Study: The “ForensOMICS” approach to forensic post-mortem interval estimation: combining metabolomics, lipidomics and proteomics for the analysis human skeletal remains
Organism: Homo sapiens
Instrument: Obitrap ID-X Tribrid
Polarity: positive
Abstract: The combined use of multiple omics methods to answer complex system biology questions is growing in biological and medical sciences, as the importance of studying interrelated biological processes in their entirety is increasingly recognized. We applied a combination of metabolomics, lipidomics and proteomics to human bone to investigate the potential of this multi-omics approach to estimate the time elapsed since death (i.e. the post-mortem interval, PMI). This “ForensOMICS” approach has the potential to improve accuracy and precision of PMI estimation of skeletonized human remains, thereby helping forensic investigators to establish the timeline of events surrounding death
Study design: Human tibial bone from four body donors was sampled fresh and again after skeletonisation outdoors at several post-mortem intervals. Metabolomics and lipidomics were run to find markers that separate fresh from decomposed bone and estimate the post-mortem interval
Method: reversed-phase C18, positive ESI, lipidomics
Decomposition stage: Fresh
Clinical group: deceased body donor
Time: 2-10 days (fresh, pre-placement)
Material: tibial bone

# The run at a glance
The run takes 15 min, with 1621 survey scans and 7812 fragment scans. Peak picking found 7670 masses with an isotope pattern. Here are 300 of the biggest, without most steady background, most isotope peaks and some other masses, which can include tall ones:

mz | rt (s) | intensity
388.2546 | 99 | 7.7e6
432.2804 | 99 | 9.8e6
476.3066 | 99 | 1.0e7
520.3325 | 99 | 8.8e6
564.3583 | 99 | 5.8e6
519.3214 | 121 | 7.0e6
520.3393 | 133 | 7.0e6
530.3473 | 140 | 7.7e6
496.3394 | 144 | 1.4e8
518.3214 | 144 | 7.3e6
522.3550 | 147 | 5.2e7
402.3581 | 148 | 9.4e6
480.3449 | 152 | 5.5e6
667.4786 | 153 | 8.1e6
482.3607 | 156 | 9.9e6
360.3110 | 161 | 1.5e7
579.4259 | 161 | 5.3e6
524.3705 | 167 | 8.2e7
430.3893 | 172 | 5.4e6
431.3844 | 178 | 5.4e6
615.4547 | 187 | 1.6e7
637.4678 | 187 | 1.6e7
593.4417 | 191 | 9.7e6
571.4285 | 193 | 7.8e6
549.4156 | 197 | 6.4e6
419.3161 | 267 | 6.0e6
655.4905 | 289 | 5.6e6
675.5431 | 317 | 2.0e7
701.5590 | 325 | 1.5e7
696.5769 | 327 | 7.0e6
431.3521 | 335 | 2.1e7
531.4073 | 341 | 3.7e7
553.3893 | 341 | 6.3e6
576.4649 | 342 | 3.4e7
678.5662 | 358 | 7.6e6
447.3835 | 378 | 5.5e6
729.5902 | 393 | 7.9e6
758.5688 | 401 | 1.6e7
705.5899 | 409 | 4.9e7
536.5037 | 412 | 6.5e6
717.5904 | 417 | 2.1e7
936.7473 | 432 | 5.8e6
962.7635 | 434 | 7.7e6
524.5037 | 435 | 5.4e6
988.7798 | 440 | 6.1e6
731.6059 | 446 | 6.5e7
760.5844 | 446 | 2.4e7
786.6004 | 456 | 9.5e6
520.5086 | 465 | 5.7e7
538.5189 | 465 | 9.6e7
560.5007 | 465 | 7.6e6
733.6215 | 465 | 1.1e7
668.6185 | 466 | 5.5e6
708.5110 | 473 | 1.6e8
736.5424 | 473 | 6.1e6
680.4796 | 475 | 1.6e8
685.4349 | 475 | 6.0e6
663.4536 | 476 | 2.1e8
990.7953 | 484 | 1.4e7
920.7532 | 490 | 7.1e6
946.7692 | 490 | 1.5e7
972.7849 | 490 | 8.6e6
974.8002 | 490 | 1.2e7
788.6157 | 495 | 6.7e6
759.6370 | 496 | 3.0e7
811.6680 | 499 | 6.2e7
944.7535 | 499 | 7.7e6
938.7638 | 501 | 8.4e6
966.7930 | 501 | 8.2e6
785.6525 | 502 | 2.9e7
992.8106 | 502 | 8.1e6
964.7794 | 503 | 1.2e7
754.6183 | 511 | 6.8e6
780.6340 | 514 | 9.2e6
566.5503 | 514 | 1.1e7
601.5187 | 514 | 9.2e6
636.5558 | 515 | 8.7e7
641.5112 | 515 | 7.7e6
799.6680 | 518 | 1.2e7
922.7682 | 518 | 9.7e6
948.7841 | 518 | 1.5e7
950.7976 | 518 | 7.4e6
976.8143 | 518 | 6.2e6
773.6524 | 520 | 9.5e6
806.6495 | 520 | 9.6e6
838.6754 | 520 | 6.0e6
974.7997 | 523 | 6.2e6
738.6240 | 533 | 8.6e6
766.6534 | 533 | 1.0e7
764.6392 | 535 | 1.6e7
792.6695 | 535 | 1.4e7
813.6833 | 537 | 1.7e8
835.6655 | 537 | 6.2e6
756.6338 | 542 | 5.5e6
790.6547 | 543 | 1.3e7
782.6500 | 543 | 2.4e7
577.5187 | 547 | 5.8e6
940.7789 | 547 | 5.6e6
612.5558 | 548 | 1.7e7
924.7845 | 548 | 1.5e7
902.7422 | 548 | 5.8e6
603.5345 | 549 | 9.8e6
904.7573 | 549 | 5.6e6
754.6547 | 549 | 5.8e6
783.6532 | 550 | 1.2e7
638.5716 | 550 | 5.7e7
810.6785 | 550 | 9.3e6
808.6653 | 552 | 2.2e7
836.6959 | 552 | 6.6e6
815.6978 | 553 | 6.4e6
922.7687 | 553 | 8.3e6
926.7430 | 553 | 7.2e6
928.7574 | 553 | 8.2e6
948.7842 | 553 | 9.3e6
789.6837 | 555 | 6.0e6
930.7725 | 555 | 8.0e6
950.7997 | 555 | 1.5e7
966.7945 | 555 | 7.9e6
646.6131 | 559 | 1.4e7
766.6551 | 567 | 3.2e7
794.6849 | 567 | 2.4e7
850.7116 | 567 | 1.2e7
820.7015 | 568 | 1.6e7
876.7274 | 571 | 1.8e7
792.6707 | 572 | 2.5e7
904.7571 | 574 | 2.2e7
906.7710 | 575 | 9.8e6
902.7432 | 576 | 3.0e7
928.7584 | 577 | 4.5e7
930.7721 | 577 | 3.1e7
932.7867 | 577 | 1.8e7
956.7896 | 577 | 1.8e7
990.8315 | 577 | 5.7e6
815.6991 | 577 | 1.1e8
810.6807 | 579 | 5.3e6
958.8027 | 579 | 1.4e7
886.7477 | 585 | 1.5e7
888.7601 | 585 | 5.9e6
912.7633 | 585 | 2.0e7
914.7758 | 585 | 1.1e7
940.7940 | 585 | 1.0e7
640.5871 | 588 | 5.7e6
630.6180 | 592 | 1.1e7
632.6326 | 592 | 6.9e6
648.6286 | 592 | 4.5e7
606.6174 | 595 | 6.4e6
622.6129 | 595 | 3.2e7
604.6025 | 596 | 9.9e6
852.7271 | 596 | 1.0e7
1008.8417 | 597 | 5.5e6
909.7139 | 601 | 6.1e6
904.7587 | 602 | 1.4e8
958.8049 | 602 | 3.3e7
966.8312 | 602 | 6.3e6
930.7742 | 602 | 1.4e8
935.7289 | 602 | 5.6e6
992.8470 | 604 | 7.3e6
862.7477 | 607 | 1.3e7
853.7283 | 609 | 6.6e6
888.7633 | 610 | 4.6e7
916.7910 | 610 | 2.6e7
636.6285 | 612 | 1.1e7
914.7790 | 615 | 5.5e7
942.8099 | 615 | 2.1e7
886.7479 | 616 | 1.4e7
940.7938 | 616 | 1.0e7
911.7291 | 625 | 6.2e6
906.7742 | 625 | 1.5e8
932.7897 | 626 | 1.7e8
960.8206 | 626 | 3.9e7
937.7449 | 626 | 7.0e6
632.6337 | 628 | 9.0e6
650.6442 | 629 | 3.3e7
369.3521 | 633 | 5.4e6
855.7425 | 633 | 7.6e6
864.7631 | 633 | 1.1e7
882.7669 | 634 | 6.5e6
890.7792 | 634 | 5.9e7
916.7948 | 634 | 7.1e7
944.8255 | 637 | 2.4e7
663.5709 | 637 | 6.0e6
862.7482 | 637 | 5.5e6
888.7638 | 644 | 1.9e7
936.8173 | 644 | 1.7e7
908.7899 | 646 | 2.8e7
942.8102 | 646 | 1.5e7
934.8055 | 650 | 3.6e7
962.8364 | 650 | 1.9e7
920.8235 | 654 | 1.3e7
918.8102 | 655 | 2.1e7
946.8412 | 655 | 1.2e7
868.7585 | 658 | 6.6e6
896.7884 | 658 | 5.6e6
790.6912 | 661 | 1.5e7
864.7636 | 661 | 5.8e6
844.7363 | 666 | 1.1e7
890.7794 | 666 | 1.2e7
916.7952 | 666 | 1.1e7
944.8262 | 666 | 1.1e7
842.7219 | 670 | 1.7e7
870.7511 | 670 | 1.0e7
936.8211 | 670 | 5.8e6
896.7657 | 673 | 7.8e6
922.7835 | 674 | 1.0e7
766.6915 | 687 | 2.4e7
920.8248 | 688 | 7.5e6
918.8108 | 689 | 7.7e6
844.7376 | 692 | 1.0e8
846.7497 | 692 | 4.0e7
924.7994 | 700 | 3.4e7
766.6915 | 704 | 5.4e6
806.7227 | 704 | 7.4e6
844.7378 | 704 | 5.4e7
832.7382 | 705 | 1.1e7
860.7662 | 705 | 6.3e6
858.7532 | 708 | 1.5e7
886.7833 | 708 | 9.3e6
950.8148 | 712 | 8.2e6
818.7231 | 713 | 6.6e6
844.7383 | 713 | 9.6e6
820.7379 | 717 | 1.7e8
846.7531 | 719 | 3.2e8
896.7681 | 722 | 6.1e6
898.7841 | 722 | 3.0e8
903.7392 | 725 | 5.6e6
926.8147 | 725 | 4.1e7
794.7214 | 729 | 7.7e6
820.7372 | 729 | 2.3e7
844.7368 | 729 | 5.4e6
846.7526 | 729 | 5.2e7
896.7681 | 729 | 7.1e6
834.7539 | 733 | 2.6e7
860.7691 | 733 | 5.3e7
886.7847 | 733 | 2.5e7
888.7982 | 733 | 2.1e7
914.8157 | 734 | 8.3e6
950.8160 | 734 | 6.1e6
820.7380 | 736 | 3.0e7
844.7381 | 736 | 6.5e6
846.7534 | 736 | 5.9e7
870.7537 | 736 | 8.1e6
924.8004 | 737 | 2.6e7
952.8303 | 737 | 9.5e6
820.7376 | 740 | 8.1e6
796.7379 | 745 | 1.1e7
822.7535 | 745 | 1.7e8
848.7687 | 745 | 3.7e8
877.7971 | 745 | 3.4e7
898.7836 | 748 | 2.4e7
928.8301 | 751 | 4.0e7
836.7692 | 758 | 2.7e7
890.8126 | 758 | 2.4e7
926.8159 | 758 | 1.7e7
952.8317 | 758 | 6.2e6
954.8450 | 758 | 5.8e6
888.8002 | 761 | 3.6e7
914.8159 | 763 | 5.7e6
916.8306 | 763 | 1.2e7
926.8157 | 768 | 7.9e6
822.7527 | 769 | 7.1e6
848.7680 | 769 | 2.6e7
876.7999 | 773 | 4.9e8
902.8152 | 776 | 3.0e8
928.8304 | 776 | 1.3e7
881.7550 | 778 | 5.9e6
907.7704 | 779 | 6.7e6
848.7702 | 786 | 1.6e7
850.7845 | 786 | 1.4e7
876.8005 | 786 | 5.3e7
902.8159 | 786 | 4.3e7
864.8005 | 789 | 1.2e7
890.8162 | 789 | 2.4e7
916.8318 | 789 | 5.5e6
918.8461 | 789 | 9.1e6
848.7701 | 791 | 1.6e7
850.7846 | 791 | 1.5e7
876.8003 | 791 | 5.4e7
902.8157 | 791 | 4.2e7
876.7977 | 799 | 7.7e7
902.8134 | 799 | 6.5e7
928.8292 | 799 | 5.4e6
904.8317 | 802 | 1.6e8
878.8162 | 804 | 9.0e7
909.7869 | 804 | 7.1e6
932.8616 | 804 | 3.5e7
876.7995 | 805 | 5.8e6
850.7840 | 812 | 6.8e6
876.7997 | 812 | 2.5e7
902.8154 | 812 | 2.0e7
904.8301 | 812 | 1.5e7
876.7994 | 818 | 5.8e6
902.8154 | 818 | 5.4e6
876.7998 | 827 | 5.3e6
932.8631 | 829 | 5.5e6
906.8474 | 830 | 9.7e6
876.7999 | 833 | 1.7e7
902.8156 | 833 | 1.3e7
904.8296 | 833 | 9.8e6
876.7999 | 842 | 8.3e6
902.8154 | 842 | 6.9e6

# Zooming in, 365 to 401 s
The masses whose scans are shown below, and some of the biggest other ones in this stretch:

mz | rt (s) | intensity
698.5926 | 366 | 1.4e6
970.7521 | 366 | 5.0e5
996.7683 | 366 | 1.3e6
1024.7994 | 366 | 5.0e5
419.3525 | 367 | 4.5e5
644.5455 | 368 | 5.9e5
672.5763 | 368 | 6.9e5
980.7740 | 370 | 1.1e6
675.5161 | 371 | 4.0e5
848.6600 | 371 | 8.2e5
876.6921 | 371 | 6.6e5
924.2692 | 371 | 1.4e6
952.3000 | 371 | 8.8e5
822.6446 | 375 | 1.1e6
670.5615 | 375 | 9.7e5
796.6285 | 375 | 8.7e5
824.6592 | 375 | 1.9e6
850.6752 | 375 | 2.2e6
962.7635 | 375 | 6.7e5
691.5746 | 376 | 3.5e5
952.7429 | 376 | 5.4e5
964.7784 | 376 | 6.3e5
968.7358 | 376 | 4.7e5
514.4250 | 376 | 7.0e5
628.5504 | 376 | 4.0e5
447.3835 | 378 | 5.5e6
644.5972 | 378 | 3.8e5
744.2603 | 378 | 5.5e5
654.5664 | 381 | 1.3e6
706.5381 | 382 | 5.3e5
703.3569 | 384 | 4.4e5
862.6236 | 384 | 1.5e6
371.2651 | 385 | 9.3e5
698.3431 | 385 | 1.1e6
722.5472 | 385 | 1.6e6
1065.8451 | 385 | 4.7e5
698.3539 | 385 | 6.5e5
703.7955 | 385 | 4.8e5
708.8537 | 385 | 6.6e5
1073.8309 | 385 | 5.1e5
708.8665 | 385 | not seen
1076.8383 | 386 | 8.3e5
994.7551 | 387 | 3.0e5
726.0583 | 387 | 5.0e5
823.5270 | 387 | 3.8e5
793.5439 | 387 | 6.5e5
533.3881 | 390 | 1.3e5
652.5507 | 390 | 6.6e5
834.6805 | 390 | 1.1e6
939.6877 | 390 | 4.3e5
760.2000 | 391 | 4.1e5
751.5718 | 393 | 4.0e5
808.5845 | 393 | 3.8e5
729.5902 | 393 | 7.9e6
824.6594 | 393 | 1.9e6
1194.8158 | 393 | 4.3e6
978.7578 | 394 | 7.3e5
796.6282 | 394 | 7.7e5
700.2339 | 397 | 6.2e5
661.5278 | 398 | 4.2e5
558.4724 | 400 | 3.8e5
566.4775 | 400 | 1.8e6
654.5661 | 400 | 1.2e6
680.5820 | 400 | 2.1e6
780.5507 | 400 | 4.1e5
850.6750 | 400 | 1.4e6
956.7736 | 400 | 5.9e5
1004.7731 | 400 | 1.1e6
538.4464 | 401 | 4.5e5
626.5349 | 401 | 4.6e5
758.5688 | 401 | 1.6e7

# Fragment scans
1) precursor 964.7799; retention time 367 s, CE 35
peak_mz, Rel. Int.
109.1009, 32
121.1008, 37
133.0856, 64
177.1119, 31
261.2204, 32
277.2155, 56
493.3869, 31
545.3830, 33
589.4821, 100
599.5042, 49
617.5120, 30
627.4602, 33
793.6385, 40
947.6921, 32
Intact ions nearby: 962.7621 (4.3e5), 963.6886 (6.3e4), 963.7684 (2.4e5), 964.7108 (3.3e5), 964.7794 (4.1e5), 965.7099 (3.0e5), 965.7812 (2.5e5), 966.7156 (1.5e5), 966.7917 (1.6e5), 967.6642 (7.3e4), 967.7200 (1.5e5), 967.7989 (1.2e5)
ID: By mass alone: 133.0856 C6H13O3+, 121.1008 C9H13+, 109.1009 C8H13+. Possible markers: 133.0856 (polyethylene glycol unit).

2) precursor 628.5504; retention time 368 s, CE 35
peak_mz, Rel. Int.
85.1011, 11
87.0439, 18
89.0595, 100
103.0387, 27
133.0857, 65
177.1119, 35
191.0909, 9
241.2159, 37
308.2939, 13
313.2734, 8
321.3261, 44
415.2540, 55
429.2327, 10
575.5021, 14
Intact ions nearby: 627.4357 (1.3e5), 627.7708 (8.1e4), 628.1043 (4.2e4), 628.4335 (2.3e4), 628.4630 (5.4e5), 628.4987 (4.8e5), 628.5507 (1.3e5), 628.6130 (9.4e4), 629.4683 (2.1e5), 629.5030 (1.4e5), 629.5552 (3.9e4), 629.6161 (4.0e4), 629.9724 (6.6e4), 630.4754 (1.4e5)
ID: Best ion formula, uncertain: C37H74NO6+. The spectrum may be mixed.
Fragment ions:
m/z 85.1011 C6H13+
m/z 87.0439 C4H7O2+
m/z 103.0387 C4H7O3+
m/z 191.0909 C8H15O5+
m/z 241.2159 C15H29O2+
m/z 308.2939 C20H38NO+
m/z 313.2734 C19H37O3+
m/z 575.5021 C37H67O4+

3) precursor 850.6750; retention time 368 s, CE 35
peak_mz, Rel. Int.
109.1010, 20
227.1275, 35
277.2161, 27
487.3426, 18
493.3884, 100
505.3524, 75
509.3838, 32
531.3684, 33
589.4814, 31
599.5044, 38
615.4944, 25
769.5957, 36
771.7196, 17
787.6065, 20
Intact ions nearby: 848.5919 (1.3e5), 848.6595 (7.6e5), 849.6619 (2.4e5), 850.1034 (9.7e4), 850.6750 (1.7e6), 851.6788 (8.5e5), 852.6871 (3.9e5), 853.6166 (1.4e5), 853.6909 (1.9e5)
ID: By mass alone: 109.1010 C8H13+.

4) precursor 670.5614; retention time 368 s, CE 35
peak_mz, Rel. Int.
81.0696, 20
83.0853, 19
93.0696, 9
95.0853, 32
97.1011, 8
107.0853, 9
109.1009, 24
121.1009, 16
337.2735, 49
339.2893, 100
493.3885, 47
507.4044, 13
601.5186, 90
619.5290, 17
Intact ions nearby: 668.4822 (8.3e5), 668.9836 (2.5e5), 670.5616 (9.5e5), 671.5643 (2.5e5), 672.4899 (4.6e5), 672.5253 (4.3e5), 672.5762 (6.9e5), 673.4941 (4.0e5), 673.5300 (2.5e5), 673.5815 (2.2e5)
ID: Best ion formula, uncertain: C39H76NO7+.
Fragment ions:
m/z 81.0696 C6H9+
m/z 83.0853 C6H11+
m/z 93.0696 C7H9+
m/z 95.0853 C7H11+
m/z 97.1011 C7H13+
m/z 107.0853 C8H11+
m/z 109.1009 C8H13+
m/z 121.1009 C9H13+
m/z 337.2735 C21H37O3+
m/z 339.2893 C21H39O3+

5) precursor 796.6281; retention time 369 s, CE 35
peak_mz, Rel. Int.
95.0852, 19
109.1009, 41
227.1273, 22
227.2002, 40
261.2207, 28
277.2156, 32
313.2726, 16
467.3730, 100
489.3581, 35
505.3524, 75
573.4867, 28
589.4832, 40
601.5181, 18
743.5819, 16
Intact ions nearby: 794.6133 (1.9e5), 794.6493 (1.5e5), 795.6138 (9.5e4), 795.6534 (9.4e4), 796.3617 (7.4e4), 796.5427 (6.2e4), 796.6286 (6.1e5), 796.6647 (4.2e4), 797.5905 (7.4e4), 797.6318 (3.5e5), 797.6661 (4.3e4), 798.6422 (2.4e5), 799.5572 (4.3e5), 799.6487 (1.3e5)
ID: Best ion formula, uncertain: C46H86NO9+.
Fragment ions:
m/z 95.0852 C7H11+
m/z 109.1009 C8H13+
m/z 227.1273 C12H19O4+
m/z 227.2002 C14H27O2+
m/z 261.2207 C18H29O+
m/z 277.2156 C18H29O2+
m/z 313.2726 C19H37O3+
m/z 467.3730 C28H51O5+
m/z 573.4867 C37H65O4+
m/z 589.4832 C37H65O5+
m/z 601.5181 C39H69O4+
m/z 743.5819 C46H79O7+

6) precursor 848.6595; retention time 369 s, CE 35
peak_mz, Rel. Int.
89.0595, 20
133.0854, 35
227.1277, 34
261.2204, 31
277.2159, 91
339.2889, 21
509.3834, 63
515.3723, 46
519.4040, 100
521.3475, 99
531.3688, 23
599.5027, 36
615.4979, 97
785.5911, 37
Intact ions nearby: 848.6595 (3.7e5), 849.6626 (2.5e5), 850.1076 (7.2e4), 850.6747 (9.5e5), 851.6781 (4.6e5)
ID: Best ion formula, uncertain: C50H90NO9+.
Fragment ions:
m/z 227.1277 C12H19O4+
m/z 261.2204 C18H29O+
m/z 277.2159 C18H29O2+
m/z 339.2889 C21H39O3+
m/z 509.3834 C30H53O6+
m/z 515.3723 C32H51O5+
m/z 519.4040 C32H55O5+
m/z 521.3475 C30H49O7+
m/z 599.5027 C39H67O4+
m/z 615.4979 C39H67O5+
m/z 785.5911 C48H81O8+

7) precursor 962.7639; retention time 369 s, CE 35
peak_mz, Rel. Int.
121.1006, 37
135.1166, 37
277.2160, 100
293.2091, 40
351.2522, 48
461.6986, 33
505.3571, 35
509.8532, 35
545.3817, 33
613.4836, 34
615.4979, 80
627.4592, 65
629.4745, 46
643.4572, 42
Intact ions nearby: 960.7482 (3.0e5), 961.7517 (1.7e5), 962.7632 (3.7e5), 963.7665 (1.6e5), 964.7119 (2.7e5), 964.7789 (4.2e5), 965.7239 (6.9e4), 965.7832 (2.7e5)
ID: By mass alone: 135.1166 C10H15+, 121.1006 C9H13+.

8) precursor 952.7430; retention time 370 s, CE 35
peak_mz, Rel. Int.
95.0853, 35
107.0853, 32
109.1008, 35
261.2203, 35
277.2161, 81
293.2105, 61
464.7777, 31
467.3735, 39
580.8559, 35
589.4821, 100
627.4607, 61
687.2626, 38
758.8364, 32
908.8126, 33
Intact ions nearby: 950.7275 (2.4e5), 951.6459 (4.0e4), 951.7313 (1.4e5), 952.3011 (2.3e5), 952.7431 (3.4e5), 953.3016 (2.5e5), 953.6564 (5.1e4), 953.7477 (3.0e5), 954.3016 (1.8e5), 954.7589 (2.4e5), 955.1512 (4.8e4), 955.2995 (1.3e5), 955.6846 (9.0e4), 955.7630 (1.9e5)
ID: By mass alone: 109.1008 C8H13+, 107.0853 C8H11+, 95.0853 C7H11+. The spectrum may be mixed.

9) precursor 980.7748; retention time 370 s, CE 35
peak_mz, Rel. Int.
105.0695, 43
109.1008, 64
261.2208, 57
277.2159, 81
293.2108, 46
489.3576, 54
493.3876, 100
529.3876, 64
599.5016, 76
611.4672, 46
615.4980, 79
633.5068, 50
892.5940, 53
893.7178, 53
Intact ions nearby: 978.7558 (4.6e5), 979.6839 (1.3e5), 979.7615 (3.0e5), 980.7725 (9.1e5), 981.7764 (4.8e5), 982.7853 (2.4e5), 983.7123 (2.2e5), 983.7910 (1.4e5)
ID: By mass alone: 109.1008 C8H13+, 105.0695 C8H9+.

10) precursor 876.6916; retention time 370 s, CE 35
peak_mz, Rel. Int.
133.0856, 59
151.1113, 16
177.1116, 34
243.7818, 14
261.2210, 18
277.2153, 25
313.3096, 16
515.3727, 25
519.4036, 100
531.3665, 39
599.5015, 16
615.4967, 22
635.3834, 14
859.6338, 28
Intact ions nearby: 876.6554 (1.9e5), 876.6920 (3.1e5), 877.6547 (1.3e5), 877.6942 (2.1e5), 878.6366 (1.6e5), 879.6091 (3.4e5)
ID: By mass alone: 151.1113 C10H15O+, 133.0856 C6H13O3+. Possible markers: 133.0856 (polyethylene glycol unit).

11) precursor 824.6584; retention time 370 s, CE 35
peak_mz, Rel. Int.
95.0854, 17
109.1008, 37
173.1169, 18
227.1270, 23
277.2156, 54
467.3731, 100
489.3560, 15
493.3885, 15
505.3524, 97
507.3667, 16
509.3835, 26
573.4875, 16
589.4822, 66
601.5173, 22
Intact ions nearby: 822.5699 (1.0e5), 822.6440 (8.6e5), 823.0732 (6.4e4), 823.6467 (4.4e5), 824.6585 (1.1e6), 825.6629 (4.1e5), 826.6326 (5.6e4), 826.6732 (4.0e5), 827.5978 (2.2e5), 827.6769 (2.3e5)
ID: Best ion formula, uncertain: C48H90NO9+.
Fragment ions:
m/z 95.0854 C7H11+
m/z 109.1008 C8H13+
m/z 173.1169 C9H17O3+
m/z 227.1270 C12H19O4+
m/z 277.2156 C18H29O2+
m/z 467.3731 C28H51O5+
m/z 493.3885 C30H53O5+
m/z 507.3667 C30H51O6+
m/z 509.3835 C30H53O6+
m/z 573.4875 C37H65O4+
m/z 589.4822 C37H65O5+
m/z 601.5173 C39H69O4+

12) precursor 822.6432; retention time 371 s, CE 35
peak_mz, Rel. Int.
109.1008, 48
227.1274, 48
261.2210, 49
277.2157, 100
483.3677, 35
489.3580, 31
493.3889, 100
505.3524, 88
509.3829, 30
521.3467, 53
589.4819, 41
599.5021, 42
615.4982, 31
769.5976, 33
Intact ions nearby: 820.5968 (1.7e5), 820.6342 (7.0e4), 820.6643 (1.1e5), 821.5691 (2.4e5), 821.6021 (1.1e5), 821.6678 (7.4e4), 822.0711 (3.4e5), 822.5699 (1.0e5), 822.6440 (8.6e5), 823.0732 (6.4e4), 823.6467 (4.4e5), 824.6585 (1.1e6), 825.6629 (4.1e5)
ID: Best ion formula, uncertain: C48H88NO9+.
Fragment ions:
m/z 109.1008 C8H13+
m/z 227.1274 C12H19O4+
m/z 261.2210 C18H29O+
m/z 277.2157 C18H29O2+
m/z 483.3677 C28H51O6+
m/z 489.3580 C30H49O5+
m/z 493.3889 C30H53O5+
m/z 505.3524 C30H49O6+
m/z 509.3829 C30H53O6+
m/z 521.3467 C30H49O7+
m/z 589.4819 C37H65O5+
m/z 599.5021 C39H67O4+
m/z 615.4982 C39H67O5+
m/z 769.5976 C48H81O7+

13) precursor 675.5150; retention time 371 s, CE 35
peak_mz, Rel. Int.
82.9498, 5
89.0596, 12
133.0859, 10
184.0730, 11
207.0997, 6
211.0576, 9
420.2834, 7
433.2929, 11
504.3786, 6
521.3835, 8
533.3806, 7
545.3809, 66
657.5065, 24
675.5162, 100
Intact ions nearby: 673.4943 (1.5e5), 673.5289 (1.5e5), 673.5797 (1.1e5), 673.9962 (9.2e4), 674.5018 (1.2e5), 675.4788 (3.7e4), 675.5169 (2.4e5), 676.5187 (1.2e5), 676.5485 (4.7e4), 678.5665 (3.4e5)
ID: Best ion formula, uncertain: C39H72NaO7+.
Fragment ions:
m/z 211.0576 C8H12NaO5+
m/z 433.2929 C24H42NaO5+
m/z 521.3835 C31H53O6+
m/z 533.3806 C30H54NaO6+
m/z 545.3809 C31H54NaO6+
m/z 657.5065 C39H70NaO6+
m/z 675.5162 C39H72NaO7+ (precursor)

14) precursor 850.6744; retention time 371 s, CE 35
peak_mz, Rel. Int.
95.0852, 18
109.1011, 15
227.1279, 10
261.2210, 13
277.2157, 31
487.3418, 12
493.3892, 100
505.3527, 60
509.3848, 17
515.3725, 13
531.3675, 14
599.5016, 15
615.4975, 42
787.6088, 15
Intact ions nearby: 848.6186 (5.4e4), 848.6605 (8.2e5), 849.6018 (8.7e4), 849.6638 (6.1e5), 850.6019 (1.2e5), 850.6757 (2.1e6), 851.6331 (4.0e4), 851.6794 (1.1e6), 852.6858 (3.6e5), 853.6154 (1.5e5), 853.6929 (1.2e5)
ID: Best ion formula, uncertain: C50H92NO9+.
Fragment ions:
m/z 95.0852 C7H11+
m/z 109.1011 C8H13+
m/z 227.1279 C12H19O4+
m/z 261.2210 C18H29O+
m/z 277.2157 C18H29O2+
m/z 493.3892 C30H53O5+
m/z 505.3527 C30H49O6+
m/z 599.5016 C39H67O4+
m/z 615.4975 C39H67O5+
m/z 787.6088 C48H83O8+

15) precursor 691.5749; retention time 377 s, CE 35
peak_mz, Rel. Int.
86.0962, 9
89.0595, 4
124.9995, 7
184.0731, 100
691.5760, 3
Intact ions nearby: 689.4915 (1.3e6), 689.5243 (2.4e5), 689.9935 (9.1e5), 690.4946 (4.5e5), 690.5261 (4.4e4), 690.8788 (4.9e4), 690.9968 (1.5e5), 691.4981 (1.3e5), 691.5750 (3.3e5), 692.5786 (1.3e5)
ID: [M+H]+ of SM 33:0;O2, C38H79N2O6P (rule-based lipid annotation). Sum composition; the individual chains are not resolved.
Fragment ions:
m/z 86.0962 C5H12N+
m/z 124.9995 C2H6O4P+
m/z 184.0731 C5H15NO4P+
m/z 691.5760 C38H80N2O6P+ (precursor)

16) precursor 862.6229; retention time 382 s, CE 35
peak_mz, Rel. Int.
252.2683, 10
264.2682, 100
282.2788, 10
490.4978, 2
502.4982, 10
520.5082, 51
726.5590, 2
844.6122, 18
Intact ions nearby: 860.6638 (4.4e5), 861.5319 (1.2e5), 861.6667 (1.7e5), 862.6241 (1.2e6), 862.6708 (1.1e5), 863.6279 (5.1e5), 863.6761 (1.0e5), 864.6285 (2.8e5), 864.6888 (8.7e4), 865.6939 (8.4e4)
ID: Hex2Cer 18:1;O2/16:0, C46H87NO13, [M+H]+ (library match).
Fragment ions:
m/z 252.2683 C17H34N+
m/z 264.2682 C18H34N+
m/z 282.2788 C18H36NO+
m/z 490.4978 C33H64NO+
m/z 502.4982 C34H64NO+
m/z 520.5082 C34H66NO2+

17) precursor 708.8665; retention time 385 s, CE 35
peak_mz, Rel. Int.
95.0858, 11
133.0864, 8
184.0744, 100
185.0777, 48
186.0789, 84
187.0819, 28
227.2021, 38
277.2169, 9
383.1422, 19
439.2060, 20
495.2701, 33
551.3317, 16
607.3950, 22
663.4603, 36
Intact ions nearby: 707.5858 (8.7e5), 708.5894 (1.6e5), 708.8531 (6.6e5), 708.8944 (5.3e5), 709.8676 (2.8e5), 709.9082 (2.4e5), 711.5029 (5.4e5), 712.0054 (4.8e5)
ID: By mass alone: 95.0858 C7H11+.

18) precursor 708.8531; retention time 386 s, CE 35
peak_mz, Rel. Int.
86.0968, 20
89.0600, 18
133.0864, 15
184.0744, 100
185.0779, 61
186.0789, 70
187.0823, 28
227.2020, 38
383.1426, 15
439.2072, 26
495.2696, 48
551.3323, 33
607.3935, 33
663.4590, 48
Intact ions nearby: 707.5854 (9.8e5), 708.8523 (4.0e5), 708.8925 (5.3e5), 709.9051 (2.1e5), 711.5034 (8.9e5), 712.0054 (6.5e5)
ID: By mass alone: 89.0600 C4H9O2+, 86.0968 C5H12N+. Possible markers: 89.0600 (polyethylene glycol unit). The spectrum may be mixed.

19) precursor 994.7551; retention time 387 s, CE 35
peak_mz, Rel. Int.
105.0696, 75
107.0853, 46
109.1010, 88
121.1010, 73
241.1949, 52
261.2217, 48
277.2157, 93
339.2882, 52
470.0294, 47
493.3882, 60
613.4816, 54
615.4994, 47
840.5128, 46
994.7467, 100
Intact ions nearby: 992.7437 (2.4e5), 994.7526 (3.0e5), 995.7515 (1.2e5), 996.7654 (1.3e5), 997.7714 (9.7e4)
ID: By mass alone: 121.1010 C9H13+, 109.1010 C8H13+, 107.0853 C8H11+, 105.0696 C8H9+.

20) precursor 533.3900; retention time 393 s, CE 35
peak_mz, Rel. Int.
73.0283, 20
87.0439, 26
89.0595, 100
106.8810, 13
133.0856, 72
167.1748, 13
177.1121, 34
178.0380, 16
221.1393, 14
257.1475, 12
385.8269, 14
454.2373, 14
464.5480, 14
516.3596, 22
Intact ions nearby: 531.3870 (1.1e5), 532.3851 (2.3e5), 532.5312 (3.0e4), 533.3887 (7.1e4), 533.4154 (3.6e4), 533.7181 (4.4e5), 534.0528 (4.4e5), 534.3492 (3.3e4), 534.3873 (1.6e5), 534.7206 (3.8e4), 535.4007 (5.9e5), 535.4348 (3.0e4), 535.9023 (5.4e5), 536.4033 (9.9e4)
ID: By mass alone: 133.0856 C6H13O3+, 89.0595 C4H9O2+, 87.0439 C4H7O2+, 73.0283 C3H5O2+. Possible markers: 133.0856 (polyethylene glycol unit), 89.0595 (polyethylene glycol unit). The spectrum may be mixed.

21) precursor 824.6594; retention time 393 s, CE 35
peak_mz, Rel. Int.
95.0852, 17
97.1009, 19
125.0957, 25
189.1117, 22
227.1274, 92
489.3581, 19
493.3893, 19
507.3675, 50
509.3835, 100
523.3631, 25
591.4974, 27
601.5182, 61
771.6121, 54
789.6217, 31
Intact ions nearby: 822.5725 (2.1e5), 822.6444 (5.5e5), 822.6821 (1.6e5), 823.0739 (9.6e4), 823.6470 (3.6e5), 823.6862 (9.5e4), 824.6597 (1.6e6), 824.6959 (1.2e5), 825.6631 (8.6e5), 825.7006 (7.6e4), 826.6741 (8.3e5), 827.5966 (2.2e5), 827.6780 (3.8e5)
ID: Best ion formula, uncertain: C48H90NO9+.
Fragment ions:
m/z 95.0852 C7H11+
m/z 97.1009 C7H13+
m/z 125.0957 C8H13O+
m/z 189.1117 C9H17O4+
m/z 227.1274 C12H19O4+
m/z 493.3893 C30H53O5+
m/z 507.3675 C30H51O6+
m/z 509.3835 C30H53O6+
m/z 523.3631 C30H51O7+
m/z 591.4974 C37H67O5+
m/z 601.5182 C39H69O4+
m/z 771.6121 C48H83O7+
m/z 789.6217 C48H85O8+

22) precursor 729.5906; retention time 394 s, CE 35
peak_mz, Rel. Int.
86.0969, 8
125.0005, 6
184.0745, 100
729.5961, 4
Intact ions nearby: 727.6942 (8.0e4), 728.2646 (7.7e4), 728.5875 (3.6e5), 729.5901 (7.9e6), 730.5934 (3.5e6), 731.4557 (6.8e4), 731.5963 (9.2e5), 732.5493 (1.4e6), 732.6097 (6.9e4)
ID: Lipid SM 36:2;O2 (C41H81N2O6P, [M+H]+); chains and positions are not fixed.
Fragment ions:
m/z 86.0969 C5H12N+
m/z 729.5961 C41H82N2O6P+ (precursor)

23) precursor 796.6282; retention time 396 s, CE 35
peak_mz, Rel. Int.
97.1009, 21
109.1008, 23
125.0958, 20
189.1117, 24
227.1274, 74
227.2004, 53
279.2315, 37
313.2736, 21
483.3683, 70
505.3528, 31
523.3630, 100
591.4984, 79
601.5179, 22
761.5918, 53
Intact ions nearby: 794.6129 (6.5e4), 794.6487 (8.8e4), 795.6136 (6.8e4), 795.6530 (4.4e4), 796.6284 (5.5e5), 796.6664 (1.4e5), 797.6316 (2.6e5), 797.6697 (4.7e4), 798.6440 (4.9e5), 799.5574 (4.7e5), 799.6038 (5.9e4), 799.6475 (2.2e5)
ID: Best ion formula, uncertain: C46H86NO9+.
Fragment ions:
m/z 97.1009 C7H13+
m/z 109.1008 C8H13+
m/z 125.0958 C8H13O+
m/z 189.1117 C9H17O4+
m/z 227.1274 C12H19O4+
m/z 227.2004 C14H27O2+
m/z 279.2315 C18H31O2+
m/z 313.2736 C19H37O3+
m/z 483.3683 C28H51O6+
m/z 523.3630 C30H51O7+
m/z 591.4984 C37H67O5+
m/z 601.5179 C39H69O4+
m/z 761.5918 C46H81O8+

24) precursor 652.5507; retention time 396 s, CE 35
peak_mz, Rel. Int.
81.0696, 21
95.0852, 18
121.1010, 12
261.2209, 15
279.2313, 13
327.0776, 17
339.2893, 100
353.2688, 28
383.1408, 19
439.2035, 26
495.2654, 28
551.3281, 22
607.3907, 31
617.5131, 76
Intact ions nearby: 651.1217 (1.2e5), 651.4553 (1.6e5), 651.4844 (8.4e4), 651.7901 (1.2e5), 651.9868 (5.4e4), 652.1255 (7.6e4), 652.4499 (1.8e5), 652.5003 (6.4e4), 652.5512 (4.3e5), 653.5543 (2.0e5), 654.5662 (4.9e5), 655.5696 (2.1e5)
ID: [M+NH4]+ of TG 36:2, C39H70O6 (rule-based lipid annotation).
Fragment ions:
m/z 81.0696 C6H9+
m/z 95.0852 C7H11+
m/z 121.1010 C9H13+
m/z 261.2209 C18H29O+
m/z 279.2313 C18H31O2+
m/z 339.2893 C21H39O3+
m/z 353.2688 C21H37O4+
m/z 617.5131 C39H69O5+

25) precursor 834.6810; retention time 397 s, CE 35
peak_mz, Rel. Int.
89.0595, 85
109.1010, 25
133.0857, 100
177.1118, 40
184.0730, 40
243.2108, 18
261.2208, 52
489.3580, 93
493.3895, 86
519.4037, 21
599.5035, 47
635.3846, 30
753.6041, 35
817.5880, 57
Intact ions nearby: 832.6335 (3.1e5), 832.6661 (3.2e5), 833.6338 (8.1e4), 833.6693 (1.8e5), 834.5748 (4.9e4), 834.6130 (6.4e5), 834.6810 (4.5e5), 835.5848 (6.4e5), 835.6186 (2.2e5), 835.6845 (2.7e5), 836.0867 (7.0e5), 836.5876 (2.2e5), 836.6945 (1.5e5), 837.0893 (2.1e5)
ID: By mass alone: 133.0857 C6H13O3+, 109.1010 C8H13+, 89.0595 C4H9O2+. Possible markers: 133.0857 (polyethylene glycol unit), 89.0595 (polyethylene glycol unit). The spectrum may be mixed.

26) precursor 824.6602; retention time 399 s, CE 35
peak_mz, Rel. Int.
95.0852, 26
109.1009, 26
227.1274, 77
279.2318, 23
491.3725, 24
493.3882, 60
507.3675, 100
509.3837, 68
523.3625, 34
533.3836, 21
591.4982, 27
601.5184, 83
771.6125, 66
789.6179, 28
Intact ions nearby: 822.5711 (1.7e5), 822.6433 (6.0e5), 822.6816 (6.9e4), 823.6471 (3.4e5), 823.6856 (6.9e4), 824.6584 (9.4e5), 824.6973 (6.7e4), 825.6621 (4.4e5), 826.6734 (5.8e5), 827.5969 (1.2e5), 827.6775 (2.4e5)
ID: Best ion formula, uncertain: C48H90NO9+.
Fragment ions:
m/z 95.0852 C7H11+
m/z 109.1009 C8H13+
m/z 227.1274 C12H19O4+
m/z 279.2318 C18H31O2+
m/z 491.3725 C30H51O5+
m/z 493.3882 C30H53O5+
m/z 507.3675 C30H51O6+
m/z 509.3837 C30H53O6+
m/z 523.3625 C30H51O7+
m/z 591.4982 C37H67O5+
m/z 601.5184 C39H69O4+
m/z 771.6125 C48H83O7+

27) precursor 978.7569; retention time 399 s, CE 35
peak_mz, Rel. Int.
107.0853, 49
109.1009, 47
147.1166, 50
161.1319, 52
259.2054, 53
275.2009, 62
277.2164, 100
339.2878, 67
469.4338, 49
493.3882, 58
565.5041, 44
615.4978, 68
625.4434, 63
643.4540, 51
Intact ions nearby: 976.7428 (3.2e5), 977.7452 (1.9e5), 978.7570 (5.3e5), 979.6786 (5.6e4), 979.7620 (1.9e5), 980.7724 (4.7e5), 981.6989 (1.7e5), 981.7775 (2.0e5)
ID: By mass alone: 161.1319 C12H17+, 147.1166 C11H15+, 109.1009 C8H13+, 107.0853 C8H11+.

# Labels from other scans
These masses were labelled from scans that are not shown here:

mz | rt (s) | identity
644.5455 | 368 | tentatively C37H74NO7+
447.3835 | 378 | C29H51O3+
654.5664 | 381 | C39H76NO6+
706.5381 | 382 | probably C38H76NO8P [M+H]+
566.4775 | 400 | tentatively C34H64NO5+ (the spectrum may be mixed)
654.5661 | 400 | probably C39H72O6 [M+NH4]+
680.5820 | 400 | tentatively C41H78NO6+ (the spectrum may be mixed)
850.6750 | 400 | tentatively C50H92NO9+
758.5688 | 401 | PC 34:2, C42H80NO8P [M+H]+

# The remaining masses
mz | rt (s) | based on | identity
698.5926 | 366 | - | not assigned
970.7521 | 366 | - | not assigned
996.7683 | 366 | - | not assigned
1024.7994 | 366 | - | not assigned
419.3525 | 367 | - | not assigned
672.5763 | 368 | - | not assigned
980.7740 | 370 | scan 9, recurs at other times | not assigned (perhaps background, or a peak's tail)
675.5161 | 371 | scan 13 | tentatively C39H72NaO7+
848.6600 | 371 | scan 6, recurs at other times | tentatively C50H90NO9+ (perhaps background, or a peak's tail)
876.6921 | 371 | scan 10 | not assigned
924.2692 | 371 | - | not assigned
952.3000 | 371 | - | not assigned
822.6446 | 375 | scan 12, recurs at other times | tentatively C48H88NO9+ (perhaps background, or a peak's tail)
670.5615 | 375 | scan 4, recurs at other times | tentatively C39H76NO7+ (perhaps background, or a peak's tail)
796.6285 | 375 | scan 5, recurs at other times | tentatively C46H86NO9+ (perhaps background, or a peak's tail)
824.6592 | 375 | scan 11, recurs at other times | tentatively C48H90NO9+ (perhaps background, or a peak's tail)
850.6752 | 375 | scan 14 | tentatively C50H92NO9+
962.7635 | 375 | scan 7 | not assigned
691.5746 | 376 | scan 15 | SM 33:0;O2, C38H79N2O6P [M+H]+
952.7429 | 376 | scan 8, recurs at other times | not assigned (perhaps background, or a peak's tail)
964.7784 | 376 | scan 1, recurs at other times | not assigned (perhaps background, or a peak's tail)
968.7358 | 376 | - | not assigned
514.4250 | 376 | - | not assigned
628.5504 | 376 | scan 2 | tentatively C37H74NO6+ (the spectrum may be mixed)
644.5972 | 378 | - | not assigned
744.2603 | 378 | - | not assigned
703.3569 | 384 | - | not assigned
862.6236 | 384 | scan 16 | putatively Hex2Cer 18:1;O2/16:0, C46H87NO13 [M+H]+
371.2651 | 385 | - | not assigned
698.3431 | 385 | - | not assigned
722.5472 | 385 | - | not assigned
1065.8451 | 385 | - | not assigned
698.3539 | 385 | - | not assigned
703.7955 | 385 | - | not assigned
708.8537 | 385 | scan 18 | not assigned
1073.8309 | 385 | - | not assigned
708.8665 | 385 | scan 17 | not assigned
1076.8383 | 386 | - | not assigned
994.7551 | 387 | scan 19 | not assigned
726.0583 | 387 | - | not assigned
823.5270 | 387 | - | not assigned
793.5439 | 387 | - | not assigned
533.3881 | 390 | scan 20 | not assigned
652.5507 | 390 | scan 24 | TG 36:2, C39H70O6 [M+NH4]+
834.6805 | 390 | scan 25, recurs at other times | not assigned (perhaps background, or a peak's tail)
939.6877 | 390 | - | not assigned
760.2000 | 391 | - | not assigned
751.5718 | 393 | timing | probably [M+Na]+ of the molecule that gives 729.5902 (SM 36:2;O2)
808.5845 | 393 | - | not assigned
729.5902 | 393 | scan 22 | SM 36:2;O2, C41H81N2O6P [M+H]+
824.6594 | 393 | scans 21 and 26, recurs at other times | tentatively C48H90NO9+ (perhaps background, or a peak's tail)
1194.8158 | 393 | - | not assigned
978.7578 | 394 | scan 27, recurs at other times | not assigned (perhaps background, or a peak's tail)
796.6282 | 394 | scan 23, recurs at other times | tentatively C46H86NO9+ (perhaps background, or a peak's tail)
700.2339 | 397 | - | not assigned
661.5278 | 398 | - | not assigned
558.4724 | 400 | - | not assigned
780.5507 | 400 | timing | probably [M+Na]+ of the molecule that gives 758.5688 (PC 34:2)
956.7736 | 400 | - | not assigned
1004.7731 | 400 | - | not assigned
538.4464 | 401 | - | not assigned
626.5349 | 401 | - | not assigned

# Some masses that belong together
- At 393 s, 2 masses probably come from one molecule, SM 36:2;O2 (C41H81N2O6P): 729.5902 [M+H]+ and 751.5718 [M+Na]+.
- At 401 s, 2 masses probably come from one molecule, PC 34:2 (C42H80NO8P): 758.5688 [M+H]+ and 780.5507 [M+Na]+.